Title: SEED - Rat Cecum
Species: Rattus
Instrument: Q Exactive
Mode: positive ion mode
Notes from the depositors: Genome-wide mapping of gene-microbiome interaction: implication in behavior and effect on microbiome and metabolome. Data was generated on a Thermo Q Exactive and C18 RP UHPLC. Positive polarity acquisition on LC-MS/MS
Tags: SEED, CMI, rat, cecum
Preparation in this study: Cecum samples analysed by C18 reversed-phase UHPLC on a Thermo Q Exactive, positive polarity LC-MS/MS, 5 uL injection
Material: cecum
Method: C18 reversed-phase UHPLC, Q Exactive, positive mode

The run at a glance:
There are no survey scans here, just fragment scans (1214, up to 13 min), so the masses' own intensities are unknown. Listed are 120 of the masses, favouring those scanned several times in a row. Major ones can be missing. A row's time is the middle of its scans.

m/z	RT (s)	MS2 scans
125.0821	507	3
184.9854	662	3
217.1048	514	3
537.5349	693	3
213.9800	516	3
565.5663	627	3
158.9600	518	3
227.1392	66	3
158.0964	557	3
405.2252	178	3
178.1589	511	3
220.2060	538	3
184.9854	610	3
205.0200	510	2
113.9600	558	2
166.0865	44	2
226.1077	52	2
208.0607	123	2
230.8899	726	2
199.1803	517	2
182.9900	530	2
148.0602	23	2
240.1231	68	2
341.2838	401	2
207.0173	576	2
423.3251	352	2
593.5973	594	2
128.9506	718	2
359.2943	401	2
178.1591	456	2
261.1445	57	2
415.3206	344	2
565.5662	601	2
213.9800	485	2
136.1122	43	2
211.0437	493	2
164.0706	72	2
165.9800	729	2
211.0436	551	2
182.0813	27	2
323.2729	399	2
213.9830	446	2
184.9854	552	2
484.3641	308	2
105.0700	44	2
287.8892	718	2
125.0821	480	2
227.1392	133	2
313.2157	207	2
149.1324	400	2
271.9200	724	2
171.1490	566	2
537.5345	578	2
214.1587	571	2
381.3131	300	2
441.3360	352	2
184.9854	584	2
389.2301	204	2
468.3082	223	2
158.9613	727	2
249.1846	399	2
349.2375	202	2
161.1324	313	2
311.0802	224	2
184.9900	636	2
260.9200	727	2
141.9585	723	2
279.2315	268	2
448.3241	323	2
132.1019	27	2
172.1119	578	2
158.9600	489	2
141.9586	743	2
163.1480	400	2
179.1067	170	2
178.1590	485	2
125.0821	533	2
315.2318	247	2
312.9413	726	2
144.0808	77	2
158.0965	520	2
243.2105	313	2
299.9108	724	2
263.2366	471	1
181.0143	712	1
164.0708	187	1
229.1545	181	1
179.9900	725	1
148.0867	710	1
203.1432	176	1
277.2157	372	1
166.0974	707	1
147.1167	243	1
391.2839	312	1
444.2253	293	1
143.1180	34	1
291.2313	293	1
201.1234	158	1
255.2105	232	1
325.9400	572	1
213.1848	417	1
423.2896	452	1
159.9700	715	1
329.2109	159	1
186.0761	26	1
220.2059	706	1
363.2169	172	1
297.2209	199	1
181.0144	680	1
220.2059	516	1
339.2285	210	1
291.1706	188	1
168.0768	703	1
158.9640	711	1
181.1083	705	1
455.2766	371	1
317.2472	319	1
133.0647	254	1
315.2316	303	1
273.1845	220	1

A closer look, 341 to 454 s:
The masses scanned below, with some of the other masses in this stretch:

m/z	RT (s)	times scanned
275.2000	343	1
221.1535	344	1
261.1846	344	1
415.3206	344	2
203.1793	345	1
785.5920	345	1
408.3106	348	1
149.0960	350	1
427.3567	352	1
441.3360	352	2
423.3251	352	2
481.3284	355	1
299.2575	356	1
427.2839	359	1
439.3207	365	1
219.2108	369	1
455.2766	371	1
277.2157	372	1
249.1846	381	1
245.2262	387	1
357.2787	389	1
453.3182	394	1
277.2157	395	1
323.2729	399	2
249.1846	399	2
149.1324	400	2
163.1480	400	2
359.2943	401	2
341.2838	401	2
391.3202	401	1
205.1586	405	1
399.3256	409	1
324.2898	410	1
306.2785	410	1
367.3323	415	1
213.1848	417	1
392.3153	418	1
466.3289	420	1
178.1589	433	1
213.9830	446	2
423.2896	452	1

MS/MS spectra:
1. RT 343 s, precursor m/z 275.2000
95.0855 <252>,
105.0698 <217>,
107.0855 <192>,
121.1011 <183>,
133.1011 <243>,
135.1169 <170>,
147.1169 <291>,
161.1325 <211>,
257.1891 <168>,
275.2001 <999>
Ion formula C18H27O2+; adduct and structure open. Likely class: Fatty Acyls.
Annotated peaks: m/z 95.0855 C7H11+ | m/z 105.0698 C8H9+ | m/z 107.0855 C8H11+ | m/z 121.1011 C9H13+ | m/z 133.1011 C10H13+ | m/z 135.1169 C10H15+ | m/z 147.1169 C11H15+ | m/z 161.1325 C12H17+ | m/z 257.1891 C18H25O+ loss of H2O | m/z 275.2001 C18H27O2+ precursor

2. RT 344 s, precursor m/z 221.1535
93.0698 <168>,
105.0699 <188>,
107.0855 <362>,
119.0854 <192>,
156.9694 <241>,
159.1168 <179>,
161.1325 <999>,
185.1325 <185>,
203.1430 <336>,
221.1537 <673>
Ion formula C14H21O2+; adduct and structure open.
Annotated peaks: m/z 93.0698 C7H9+ | m/z 105.0699 C8H9+ | m/z 107.0855 C8H11+ | m/z 119.0854 C9H11+ | m/z 159.1168 C12H15+ loss of C2H6O2 | m/z 161.1325 C12H17+ loss of C2H4O2 | m/z 185.1325 C14H17+ loss of 2 H2O | m/z 203.1430 C14H19O+ loss of H2O | m/z 221.1537 C14H21O2+ precursor

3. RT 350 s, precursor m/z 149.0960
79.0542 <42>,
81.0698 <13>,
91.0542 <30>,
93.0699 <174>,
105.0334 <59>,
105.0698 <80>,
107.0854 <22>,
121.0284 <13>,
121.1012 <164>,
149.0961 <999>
Ion formula C10H13O+; adduct and structure open.
Annotated peaks: m/z 79.0542 C6H7+ loss of C4H6O | m/z 81.0698 C6H9+ loss of C4H4O | m/z 91.0542 C7H7+ loss of C3H6O | m/z 93.0699 C7H9+ loss of C3H4O | m/z 105.0334 C7H5O+ loss of C3H8 | m/z 105.0698 C8H9+ loss of C2H4O | m/z 107.0854 C8H11+ loss of C2H2O | m/z 121.1012 C9H13+ loss of CO | m/z 149.0961 C10H13O+ precursor

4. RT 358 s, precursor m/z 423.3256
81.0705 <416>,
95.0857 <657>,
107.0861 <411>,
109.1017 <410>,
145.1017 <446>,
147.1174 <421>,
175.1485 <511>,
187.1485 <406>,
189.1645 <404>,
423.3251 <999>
Ion formula C29H43O2+; adduct and structure open.
Annotated peaks: m/z 81.0705 C6H9+ | m/z 95.0857 C7H11+ | m/z 107.0861 C8H11+ | m/z 109.1017 C8H13+ | m/z 145.1017 C11H13+ | m/z 147.1174 C11H15+ | m/z 175.1485 C13H19+ | m/z 187.1485 C14H19+ | m/z 189.1645 C14H21+ | m/z 423.3251 C29H43O2+ precursor

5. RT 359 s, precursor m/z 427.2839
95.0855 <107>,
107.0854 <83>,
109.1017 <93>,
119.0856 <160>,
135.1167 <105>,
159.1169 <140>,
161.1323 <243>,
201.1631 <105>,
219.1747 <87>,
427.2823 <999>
Ion formula probably C27H39O4+.
Annotated peaks: m/z 95.0855 C7H11+ | m/z 107.0854 C8H11+ | m/z 109.1017 C8H13+ | m/z 119.0856 C9H11+ | m/z 135.1167 C10H15+ | m/z 159.1169 C12H15+ | m/z 161.1323 C12H17+ | m/z 201.1631 C15H21+ | m/z 219.1747 C15H23O+ | m/z 427.2823 C27H39O4+ precursor

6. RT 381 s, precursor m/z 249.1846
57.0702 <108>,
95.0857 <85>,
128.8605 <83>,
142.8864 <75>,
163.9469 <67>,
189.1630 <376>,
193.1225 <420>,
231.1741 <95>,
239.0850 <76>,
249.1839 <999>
Ion formula C16H25O2+; adduct and structure open.
Annotated peaks: m/z 57.0702 C4H9+ | m/z 95.0857 C7H11+ | m/z 189.1630 C14H21+ loss of C2H4O2 | m/z 193.1225 C12H17O2+ loss of C4H8 | m/z 231.1741 C16H23O+ loss of H2O | m/z 249.1839 C16H25O2+ precursor

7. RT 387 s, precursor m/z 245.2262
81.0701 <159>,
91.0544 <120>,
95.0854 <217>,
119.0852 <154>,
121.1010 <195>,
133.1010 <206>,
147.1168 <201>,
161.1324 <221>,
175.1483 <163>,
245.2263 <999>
Ion formula C18H29+; adduct and structure open.
Annotated peaks: m/z 81.0701 C6H9+ | m/z 91.0544 C7H7+ | m/z 95.0854 C7H11+ | m/z 119.0852 C9H11+ | m/z 121.1010 C9H13+ | m/z 133.1010 C10H13+ | m/z 147.1168 C11H15+ loss of C7H14 | m/z 161.1324 C12H17+ loss of C6H12 | m/z 175.1483 C13H19+ loss of C5H10 | m/z 245.2263 C18H29+ precursor

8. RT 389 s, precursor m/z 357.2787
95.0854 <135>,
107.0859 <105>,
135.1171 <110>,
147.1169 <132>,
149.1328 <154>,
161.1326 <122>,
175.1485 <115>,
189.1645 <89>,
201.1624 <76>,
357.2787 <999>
Ion formula C24H37O2+; adduct and structure open.
Annotated peaks: m/z 95.0854 C7H11+ | m/z 107.0859 C8H11+ | m/z 135.1171 C10H15+ | m/z 147.1169 C11H15+ | m/z 149.1328 C11H17+ | m/z 161.1326 C12H17+ | m/z 175.1485 C13H19+ | m/z 189.1645 C14H21+ | m/z 357.2787 C24H37O2+ precursor

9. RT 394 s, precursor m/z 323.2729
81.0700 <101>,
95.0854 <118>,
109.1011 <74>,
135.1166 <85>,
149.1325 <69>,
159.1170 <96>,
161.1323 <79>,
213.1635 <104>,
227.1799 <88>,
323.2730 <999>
Ion formula C24H35+; adduct and structure open.
Annotated peaks: m/z 81.0700 C6H9+ | m/z 95.0854 C7H11+ | m/z 109.1011 C8H13+ | m/z 135.1166 C10H15+ | m/z 149.1325 C11H17+ | m/z 159.1170 C12H15+ | m/z 161.1323 C12H17+ | m/z 213.1635 C16H21+ | m/z 227.1799 C17H23+ loss of C7H12 | m/z 323.2730 C24H35+ precursor

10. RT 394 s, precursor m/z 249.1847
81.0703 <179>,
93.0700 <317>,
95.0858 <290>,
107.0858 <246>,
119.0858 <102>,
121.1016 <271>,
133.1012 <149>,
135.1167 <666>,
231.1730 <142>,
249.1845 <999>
Ion formula C16H25O2+; adduct and structure open.
Annotated peaks: m/z 81.0703 C6H9+ | m/z 93.0700 C7H9+ | m/z 95.0858 C7H11+ | m/z 107.0858 C8H11+ | m/z 119.0858 C9H11+ | m/z 121.1016 C9H13+ | m/z 133.1012 C10H13+ | m/z 135.1167 C10H15+ | m/z 249.1845 C16H25O2+ precursor

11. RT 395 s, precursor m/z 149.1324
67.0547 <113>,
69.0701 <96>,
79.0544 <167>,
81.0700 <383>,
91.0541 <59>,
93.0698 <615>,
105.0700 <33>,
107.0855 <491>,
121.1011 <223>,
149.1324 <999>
Ion formula C11H17+; adduct and structure open.
Annotated peaks: m/z 67.0547 C5H7+ loss of C6H10 | m/z 69.0701 C5H9+ loss of C6H8 | m/z 79.0544 C6H7+ loss of C5H10 | m/z 81.0700 C6H9+ loss of C5H8 | m/z 91.0541 C7H7+ loss of C4H10 | m/z 93.0698 C7H9+ loss of C4H8 | m/z 105.0700 C8H9+ loss of C3H8 | m/z 107.0855 C8H11+ loss of C3H6 | m/z 121.1011 C9H13+ loss of C2H4 | m/z 149.1324 C11H17+ precursor

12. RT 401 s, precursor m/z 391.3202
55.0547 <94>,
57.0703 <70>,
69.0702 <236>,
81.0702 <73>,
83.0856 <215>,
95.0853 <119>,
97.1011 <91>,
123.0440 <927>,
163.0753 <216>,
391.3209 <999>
Ion formula C25H43O3+; adduct and structure open.
Structure candidates for C25H42O3 [M+H]+, most likely first: 1-(3,5-dihydroxyphenyl)nonadecan-2-one, CCCCCCCCCCCCCCCCCC(=O)Cc1cc(O)cc(O)c1 (10%) | OCCCCCCCCCCC=CCCCCCCCc1cc(O)cc(O)c1 (in silico) (3%) | something else (87%)
Annotated peaks: m/z 55.0547 C4H7+ | m/z 57.0703 C4H9+ | m/z 69.0702 C5H9+ | m/z 81.0702 C6H9+ | m/z 83.0856 C6H11+ | m/z 95.0853 C7H11+ | m/z 97.1011 C7H13+ | m/z 123.0440 C7H7O2+ | m/z 163.0753 C10H11O2+ | m/z 391.3209 C25H43O3+ precursor

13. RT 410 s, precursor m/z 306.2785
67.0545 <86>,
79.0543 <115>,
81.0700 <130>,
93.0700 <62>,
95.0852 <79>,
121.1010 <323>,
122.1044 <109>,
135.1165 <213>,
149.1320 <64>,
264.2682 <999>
Ion formula probably C20H36NO+. This ion alone may not settle the call.
Annotated peaks: m/z 67.0545 C5H7+ | m/z 79.0543 C6H7+ | m/z 81.0700 C6H9+ | m/z 93.0700 C7H9+ | m/z 95.0852 C7H11+ | m/z 121.1010 C9H13+ | m/z 135.1165 C10H15+ | m/z 149.1320 C11H17+ | m/z 264.2682 C18H34N+ loss of C2H2O

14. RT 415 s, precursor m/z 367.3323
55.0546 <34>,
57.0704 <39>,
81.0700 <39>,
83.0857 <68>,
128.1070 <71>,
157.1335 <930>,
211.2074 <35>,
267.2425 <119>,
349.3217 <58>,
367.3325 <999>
Ion formula probably C22H43N2O2+. This ion alone may not settle the call.
Annotated peaks: m/z 57.0704 C4H9+ | m/z 81.0700 C6H9+ | m/z 83.0857 C6H11+ | m/z 128.1070 C7H14NO+ | m/z 157.1335 C8H17N2O+ | m/z 267.2425 C16H31N2O+ | m/z 349.3217 C22H41N2O+ loss of H2O | m/z 367.3325 C22H43N2O2+ precursor

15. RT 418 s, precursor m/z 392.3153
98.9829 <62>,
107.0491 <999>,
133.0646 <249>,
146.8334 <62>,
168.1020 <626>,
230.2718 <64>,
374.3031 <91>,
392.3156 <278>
C24H42NO3+; most likely C24H41NO3 as [M+H]+. No structure assigned. Likely class: Benzene and substituted derivatives.
Structure candidates for C24H41NO3 [M+H]+, most likely first: CCCCCCCCCCCCCCC(=O)NC(CO)Cc1ccc(O)cc1 (in silico) (16%) | something else (84%)
Annotated peaks: m/z 107.0491 C7H7O+ | m/z 133.0646 C9H9O+ | m/z 168.1020 C9H14NO2+ | m/z 392.3156 C24H42NO3+ precursor

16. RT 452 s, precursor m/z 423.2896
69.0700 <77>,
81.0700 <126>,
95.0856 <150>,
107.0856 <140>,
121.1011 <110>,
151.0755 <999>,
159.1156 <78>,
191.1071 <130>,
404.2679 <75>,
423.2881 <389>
Ion formula C28H39O3+; adduct and structure open.
Annotated peaks: m/z 69.0700 C5H9+ | m/z 81.0700 C6H9+ | m/z 95.0856 C7H11+ | m/z 107.0856 C8H11+ | m/z 121.1011 C9H13+ | m/z 151.0755 C9H11O2+ | m/z 191.1071 C12H15O2+ | m/z 423.2881 C28H39O3+ precursor

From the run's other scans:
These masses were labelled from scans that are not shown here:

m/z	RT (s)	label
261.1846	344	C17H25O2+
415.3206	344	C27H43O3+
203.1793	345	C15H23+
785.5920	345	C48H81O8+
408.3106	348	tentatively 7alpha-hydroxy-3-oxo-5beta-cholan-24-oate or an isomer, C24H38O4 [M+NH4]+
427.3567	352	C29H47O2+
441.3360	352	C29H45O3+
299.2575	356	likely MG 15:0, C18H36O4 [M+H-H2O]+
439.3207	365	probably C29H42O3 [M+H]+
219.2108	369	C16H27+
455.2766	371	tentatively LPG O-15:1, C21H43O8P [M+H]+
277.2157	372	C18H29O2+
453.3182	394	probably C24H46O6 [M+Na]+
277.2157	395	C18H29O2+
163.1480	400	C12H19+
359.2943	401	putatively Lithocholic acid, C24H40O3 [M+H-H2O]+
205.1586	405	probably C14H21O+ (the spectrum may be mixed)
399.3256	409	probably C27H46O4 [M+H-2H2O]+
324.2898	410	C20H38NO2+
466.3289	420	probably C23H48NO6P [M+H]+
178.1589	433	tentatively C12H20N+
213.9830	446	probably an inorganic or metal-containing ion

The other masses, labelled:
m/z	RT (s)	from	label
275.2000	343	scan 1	C18H27O2+
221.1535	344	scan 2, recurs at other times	C14H21O2+ (perhaps background, or a peak's tail)
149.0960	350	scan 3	C10H13O+
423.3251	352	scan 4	C29H43O2+
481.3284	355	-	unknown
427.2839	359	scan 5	tentatively C27H39O4+
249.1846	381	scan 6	C16H25O2+
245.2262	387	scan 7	C18H29+
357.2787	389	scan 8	C24H37O2+
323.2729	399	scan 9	C24H35+
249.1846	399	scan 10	C16H25O2+
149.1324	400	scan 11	C11H17+
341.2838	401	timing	probably [M+H-2H2O]+ of the molecule that gives 359.2943 (putatively Lithocholic acid)
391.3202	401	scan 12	C25H43O3+
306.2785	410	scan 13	tentatively C20H36NO+
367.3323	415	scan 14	tentatively C22H43N2O2+
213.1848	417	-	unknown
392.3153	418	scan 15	probably C24H41NO3 [M+H]+
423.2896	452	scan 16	C28H39O3+

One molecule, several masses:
- At 401 s, 2 masses probably come from one molecule, putatively Lithocholic acid (C24H40O3): 359.2943 [M+H-H2O]+ and 341.2838 [M+H-2H2O]+.